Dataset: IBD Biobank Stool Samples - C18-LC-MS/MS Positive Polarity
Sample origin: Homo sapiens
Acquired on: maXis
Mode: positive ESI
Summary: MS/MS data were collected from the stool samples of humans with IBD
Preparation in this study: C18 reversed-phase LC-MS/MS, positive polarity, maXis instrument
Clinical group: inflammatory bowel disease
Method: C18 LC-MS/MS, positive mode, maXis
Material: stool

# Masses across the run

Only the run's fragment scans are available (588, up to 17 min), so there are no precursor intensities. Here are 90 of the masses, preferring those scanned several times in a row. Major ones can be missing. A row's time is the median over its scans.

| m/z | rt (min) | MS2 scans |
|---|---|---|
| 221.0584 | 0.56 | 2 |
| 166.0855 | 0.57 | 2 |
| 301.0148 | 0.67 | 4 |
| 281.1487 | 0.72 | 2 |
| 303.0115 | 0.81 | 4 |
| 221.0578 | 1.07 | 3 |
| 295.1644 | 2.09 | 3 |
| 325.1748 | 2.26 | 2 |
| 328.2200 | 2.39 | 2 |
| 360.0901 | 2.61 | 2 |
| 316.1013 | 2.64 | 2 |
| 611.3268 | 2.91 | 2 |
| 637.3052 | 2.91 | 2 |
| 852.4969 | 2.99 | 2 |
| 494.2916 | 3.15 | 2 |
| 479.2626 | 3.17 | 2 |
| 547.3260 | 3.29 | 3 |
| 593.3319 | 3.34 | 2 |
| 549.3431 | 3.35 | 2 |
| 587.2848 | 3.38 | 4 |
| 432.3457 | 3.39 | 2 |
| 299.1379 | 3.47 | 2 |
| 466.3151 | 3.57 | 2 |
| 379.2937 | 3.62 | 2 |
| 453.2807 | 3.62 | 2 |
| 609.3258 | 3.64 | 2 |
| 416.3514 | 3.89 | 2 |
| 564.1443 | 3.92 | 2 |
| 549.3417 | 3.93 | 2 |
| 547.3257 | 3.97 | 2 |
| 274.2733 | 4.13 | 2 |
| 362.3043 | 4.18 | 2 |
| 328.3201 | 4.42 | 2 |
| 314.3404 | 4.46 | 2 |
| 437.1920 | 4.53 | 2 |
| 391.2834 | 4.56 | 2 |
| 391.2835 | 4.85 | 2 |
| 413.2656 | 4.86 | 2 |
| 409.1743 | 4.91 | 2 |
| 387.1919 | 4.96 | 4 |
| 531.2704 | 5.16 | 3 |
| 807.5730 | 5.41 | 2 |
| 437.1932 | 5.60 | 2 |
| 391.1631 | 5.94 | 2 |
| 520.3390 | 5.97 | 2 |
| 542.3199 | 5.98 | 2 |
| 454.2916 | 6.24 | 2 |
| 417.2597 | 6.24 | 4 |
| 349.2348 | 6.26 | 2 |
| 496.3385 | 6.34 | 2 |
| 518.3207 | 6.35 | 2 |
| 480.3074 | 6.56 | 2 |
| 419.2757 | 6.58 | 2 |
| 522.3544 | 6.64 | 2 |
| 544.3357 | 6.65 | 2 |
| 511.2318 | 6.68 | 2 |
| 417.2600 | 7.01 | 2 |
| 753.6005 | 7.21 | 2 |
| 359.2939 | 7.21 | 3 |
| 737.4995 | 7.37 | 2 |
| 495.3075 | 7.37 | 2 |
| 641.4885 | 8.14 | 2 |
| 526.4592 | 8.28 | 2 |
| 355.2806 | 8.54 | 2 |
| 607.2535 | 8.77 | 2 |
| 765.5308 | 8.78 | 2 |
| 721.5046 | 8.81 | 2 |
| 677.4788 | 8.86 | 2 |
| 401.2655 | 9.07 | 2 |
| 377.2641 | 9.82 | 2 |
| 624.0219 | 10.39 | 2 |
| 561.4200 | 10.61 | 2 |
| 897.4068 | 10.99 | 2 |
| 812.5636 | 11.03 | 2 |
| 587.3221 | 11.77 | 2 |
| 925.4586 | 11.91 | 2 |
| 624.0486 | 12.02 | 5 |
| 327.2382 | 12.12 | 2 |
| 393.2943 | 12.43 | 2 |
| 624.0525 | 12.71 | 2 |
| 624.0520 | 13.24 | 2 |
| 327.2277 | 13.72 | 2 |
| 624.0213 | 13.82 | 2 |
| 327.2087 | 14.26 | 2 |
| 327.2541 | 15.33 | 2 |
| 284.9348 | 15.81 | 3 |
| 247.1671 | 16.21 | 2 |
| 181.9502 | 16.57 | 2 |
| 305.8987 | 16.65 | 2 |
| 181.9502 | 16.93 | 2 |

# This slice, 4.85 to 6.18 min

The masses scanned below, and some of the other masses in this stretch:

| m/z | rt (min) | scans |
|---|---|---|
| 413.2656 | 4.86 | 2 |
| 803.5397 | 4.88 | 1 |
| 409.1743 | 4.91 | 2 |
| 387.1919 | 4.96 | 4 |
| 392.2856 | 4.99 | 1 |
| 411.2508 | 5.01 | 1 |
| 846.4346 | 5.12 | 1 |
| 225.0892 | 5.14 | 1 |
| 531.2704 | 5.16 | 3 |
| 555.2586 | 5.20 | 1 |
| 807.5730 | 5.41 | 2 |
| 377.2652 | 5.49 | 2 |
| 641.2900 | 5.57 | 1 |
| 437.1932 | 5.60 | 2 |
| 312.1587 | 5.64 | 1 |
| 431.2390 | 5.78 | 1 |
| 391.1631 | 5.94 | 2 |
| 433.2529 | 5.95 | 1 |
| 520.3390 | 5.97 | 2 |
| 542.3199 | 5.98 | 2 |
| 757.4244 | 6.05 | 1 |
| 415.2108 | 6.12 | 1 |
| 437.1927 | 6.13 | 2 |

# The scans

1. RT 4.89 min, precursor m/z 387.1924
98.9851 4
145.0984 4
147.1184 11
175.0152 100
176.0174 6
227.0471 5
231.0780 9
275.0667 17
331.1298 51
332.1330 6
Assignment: Best ion formula, uncertain: C19H32O6P+.
Chance of each structure for C19H31O6P [M+H]+: 0.18 CC(C)(C)c1ccc(OP2(=O)OCC(CO)(CO)CO2)c(C(C)(C)C)c1 (in silico); 0.82 something else
Assigned peaks: m/z 331.1298 C15H24O6P+ (loss of C4H8); m/z 275.0667 C11H16O6P+; m/z 231.0780 C10H16O4P+; m/z 175.0152 C6H8O4P+

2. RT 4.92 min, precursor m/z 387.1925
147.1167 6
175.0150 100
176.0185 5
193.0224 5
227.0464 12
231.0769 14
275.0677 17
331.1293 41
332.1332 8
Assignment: Best ion formula, uncertain: C19H32O6P+.
Chance of each structure for C19H31O6P [M+H]+: 0.18 CC(C)(C)c1ccc(OP2(=O)OCC(CO)(CO)CO2)c(C(C)(C)C)c1 (in silico); 0.82 something else
Assigned peaks: m/z 331.1293 C15H24O6P+ (loss of C4H8); m/z 275.0677 C11H16O6P+; m/z 231.0769 C10H16O4P+; m/z 227.0464 C10H12O4P+; m/z 175.0150 C6H8O4P+; m/z 147.1167 C11H15+

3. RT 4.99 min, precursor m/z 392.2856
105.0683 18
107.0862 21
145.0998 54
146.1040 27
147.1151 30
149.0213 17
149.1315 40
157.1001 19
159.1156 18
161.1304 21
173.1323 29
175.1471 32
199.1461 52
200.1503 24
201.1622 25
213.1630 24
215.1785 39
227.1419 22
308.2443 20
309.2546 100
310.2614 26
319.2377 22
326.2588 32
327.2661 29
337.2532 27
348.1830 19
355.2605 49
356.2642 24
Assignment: Ion formula C24H39O4+; adduct and structure open. The selected precursor is its M+1 isotope peak.

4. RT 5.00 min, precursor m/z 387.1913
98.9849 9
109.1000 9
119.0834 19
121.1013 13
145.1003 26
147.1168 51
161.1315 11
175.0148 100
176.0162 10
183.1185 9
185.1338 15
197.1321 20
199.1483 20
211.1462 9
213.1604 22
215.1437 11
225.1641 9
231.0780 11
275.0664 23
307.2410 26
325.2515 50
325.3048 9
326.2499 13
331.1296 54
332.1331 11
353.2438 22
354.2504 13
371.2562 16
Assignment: Best ion formula, uncertain: C21H27N2O5+. A better scan would help confirm this.

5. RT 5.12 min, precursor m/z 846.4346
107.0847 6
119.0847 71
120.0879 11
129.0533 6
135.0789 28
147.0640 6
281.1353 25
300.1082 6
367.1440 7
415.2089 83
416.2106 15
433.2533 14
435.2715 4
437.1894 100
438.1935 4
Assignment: Fragments with one fitting formula: 119.0847 C9H11+, 107.0847 C8H11+.

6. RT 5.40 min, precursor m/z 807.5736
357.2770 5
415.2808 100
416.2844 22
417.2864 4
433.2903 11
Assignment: Ion formula C48H80NaO8+; adduct and structure open. Class: Steroids and steroid derivatives.
Assigned peaks: m/z 433.2903 C24H42NaO5+; m/z 415.2808 C24H40NaO4+; m/z 357.2770 C24H37O2+

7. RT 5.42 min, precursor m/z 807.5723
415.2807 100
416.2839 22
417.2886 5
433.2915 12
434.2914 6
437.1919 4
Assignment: Ion formula C48H80NaO8+; adduct and structure open. Class: Steroids and steroid derivatives.
Assigned peaks: m/z 437.1919 C24H30NaO6+; m/z 433.2915 C24H42NaO5+; m/z 415.2807 C24H40NaO4+

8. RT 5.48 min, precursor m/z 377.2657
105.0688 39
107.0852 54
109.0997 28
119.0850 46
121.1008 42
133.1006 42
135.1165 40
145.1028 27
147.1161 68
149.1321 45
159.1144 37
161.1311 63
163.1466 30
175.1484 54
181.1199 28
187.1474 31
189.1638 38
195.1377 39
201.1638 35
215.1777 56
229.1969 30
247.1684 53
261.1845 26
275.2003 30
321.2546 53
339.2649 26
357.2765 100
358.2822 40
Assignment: Best ion formula, uncertain: C23H37O4+.
Assigned peaks: m/z 275.2003 C18H27O2+; m/z 261.1845 C17H25O2+; m/z 247.1684 C16H23O2+; m/z 215.1777 C16H23+; m/z 201.1638 C15H21+; m/z 195.1377 C12H19O2+; m/z 189.1638 C14H21+; m/z 187.1474 C14H19+; m/z 175.1484 C13H19+; m/z 163.1466 C12H19+; m/z 161.1311 C12H17+; m/z 149.1321 C11H17+; m/z 147.1161 C11H15+; m/z 135.1165 C10H15+; m/z 133.1006 C10H13+; m/z 121.1008 C9H13+; m/z 119.0850 C9H11+; m/z 107.0852 C8H11+; m/z 105.0688 C8H9+

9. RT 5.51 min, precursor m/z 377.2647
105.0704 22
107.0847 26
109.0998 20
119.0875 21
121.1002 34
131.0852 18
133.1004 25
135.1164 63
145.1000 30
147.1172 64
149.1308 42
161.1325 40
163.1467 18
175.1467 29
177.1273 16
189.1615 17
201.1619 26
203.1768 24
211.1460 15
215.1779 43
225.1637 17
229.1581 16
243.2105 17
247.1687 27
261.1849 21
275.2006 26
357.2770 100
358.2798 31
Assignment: Best ion formula, uncertain: C23H37O4+.
Assigned peaks: m/z 275.2006 C18H27O2+; m/z 261.1849 C17H25O2+; m/z 247.1687 C16H23O2+; m/z 243.2105 C18H27+; m/z 229.1581 C16H21O+; m/z 215.1779 C16H23+; m/z 177.1273 C12H17O+; m/z 175.1467 C13H19+; m/z 163.1467 C12H19+; m/z 161.1325 C12H17+; m/z 147.1172 C11H15+; m/z 145.1000 C11H13+; m/z 135.1164 C10H15+; m/z 133.1004 C10H13+; m/z 131.0852 C10H11+; m/z 121.1002 C9H13+; m/z 109.0998 C8H13+; m/z 107.0847 C8H11+; m/z 105.0704 C8H9+

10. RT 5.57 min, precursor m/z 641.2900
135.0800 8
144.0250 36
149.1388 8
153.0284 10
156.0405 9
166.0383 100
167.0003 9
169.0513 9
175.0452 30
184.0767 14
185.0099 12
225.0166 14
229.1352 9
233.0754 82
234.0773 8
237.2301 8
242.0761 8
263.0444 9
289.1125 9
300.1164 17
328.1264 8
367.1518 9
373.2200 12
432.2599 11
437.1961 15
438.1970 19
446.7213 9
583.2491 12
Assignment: Fragments with one fitting formula: 149.1388 C5H17N4O+, 135.0800 C9H11O+.

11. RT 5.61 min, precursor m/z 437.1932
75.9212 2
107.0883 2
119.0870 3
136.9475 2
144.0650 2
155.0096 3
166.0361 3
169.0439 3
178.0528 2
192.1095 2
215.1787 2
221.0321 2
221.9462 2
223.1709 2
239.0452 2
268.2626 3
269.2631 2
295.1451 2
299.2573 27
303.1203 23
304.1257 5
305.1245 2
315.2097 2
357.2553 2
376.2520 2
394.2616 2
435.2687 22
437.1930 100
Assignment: Best ion formula, uncertain: C24H30NaO6+. A better scan would help confirm this.

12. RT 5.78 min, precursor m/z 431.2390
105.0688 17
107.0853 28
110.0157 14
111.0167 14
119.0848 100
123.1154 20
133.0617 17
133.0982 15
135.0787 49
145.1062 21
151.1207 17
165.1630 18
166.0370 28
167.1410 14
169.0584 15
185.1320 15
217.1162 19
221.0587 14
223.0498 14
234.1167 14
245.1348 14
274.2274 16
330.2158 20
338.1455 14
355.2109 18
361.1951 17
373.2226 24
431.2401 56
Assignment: Fragments with one fitting formula: 165.1630 C12H21+, 119.0848 C9H11+, 107.0853 C8H11+.

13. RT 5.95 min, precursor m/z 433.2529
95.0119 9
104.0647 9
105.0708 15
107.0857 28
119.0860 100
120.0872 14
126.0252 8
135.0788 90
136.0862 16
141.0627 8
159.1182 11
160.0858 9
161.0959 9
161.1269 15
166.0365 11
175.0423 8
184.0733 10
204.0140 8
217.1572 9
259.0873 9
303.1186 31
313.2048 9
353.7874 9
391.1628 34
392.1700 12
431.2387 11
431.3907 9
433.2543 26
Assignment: Fragments with one fitting formula: 136.0862 C7H10N3+.

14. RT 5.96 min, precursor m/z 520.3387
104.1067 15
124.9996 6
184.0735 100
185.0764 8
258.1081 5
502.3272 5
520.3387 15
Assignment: Fragments are those of a lysophosphatidylcholine. Mass fits LPC 18:2, C26H50NO7P, as [M+H]+. The chain is known only by its carbons and double bonds.
Assigned peaks: m/z 520.3387 precursor; m/z 502.3272 C26H49NO6P+ (loss of H2O); m/z 184.0735 C5H15NO4P+; m/z 124.9996 C2H6O4P+; m/z 104.1067 C5H14NO+

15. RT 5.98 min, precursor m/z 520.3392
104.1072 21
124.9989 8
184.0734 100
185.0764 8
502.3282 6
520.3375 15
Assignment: LPC 18:2, C26H50NO7P, [M+H]+; lysophosphatidylcholine by its class-specific fragments.
Assigned peaks: m/z 520.3375 precursor; m/z 502.3282 C26H49NO6P+ (loss of H2O); m/z 184.0734 C5H15NO4P+; m/z 124.9989 C2H6O4P+; m/z 104.1072 C5H14NO+

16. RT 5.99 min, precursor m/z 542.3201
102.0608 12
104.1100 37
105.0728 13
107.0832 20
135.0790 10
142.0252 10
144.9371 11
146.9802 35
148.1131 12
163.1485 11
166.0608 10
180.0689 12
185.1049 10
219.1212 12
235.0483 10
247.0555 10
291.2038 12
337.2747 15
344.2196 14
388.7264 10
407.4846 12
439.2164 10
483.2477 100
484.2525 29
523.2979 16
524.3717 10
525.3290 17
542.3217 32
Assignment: Elutes with scan 14, and together they fit one molecule, C26H50NO7P, as [M+H]+ there and [M+Na]+ here. Tentatively the lipid LPC 18:2 (C26H50NO7P, [M+Na]+).

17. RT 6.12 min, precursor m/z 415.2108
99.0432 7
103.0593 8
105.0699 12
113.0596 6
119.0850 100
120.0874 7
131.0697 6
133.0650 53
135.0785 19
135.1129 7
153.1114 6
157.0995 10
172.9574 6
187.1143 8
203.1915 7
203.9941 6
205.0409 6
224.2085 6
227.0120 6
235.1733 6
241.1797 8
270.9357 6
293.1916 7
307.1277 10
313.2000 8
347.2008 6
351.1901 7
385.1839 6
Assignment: Ion formula C24H31O6+; adduct and structure open.
Assigned peaks: m/z 241.1797 C14H25O3+; m/z 133.0650 C9H9O+; m/z 131.0697 C6H11O3+; m/z 119.0850 C9H11+; m/z 113.0596 C6H9O2+; m/z 105.0699 C8H9+; m/z 99.0432 C5H7O2+

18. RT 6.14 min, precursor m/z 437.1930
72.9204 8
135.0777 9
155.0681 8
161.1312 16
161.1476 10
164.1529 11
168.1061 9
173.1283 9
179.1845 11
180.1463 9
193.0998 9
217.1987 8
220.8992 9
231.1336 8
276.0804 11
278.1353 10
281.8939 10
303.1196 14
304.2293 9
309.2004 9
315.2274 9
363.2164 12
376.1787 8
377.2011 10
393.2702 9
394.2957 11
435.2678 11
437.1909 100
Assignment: Best ion formula, uncertain: C24H30NaO6+. Another ion of the same compound would help confirm this.

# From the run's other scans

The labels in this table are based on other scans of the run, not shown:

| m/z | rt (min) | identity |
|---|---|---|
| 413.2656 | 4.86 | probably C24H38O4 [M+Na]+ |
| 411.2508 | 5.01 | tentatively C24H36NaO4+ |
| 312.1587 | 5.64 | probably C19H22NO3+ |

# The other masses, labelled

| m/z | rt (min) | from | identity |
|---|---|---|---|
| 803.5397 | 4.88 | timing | probably [2M+Na]+ of the molecule that gives 413.2656 (C24H38O4) |
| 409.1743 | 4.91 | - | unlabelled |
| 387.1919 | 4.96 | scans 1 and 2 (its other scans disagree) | tentatively C19H32O6P+ |
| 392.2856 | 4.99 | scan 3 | perhaps an isotope peak of C24H39O4+ |
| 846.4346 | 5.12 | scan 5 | unlabelled |
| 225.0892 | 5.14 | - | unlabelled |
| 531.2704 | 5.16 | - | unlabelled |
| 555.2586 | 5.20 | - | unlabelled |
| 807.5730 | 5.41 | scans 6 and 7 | C48H80NaO8+ |
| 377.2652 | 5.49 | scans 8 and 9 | tentatively C23H37O4+ |
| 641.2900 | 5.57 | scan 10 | unlabelled |
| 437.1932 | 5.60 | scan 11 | tentatively C24H30NaO6+ |
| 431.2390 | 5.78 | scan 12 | unlabelled |
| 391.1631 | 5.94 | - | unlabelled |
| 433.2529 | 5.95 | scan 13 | unlabelled |
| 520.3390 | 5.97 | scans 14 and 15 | LPC 18:2, C26H50NO7P [M+H]+ |
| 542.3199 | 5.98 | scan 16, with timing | probably [M+Na]+ of the molecule that gives 520.3390 (LPC 18:2) |
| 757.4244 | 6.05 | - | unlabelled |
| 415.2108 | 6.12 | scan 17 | C24H31O6+ |
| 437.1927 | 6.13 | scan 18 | tentatively C24H30NaO6+ |

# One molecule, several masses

- At 4.86 min, 2 masses probably come from one molecule, C24H38O4: 413.2656 [M+Na]+ and 803.5397 [2M+Na]+.
- At 5.97 min, 2 masses probably come from one molecule, LPC 18:2 (C26H50NO7P): 520.3390 [M+H]+ and 542.3199 [M+Na]+.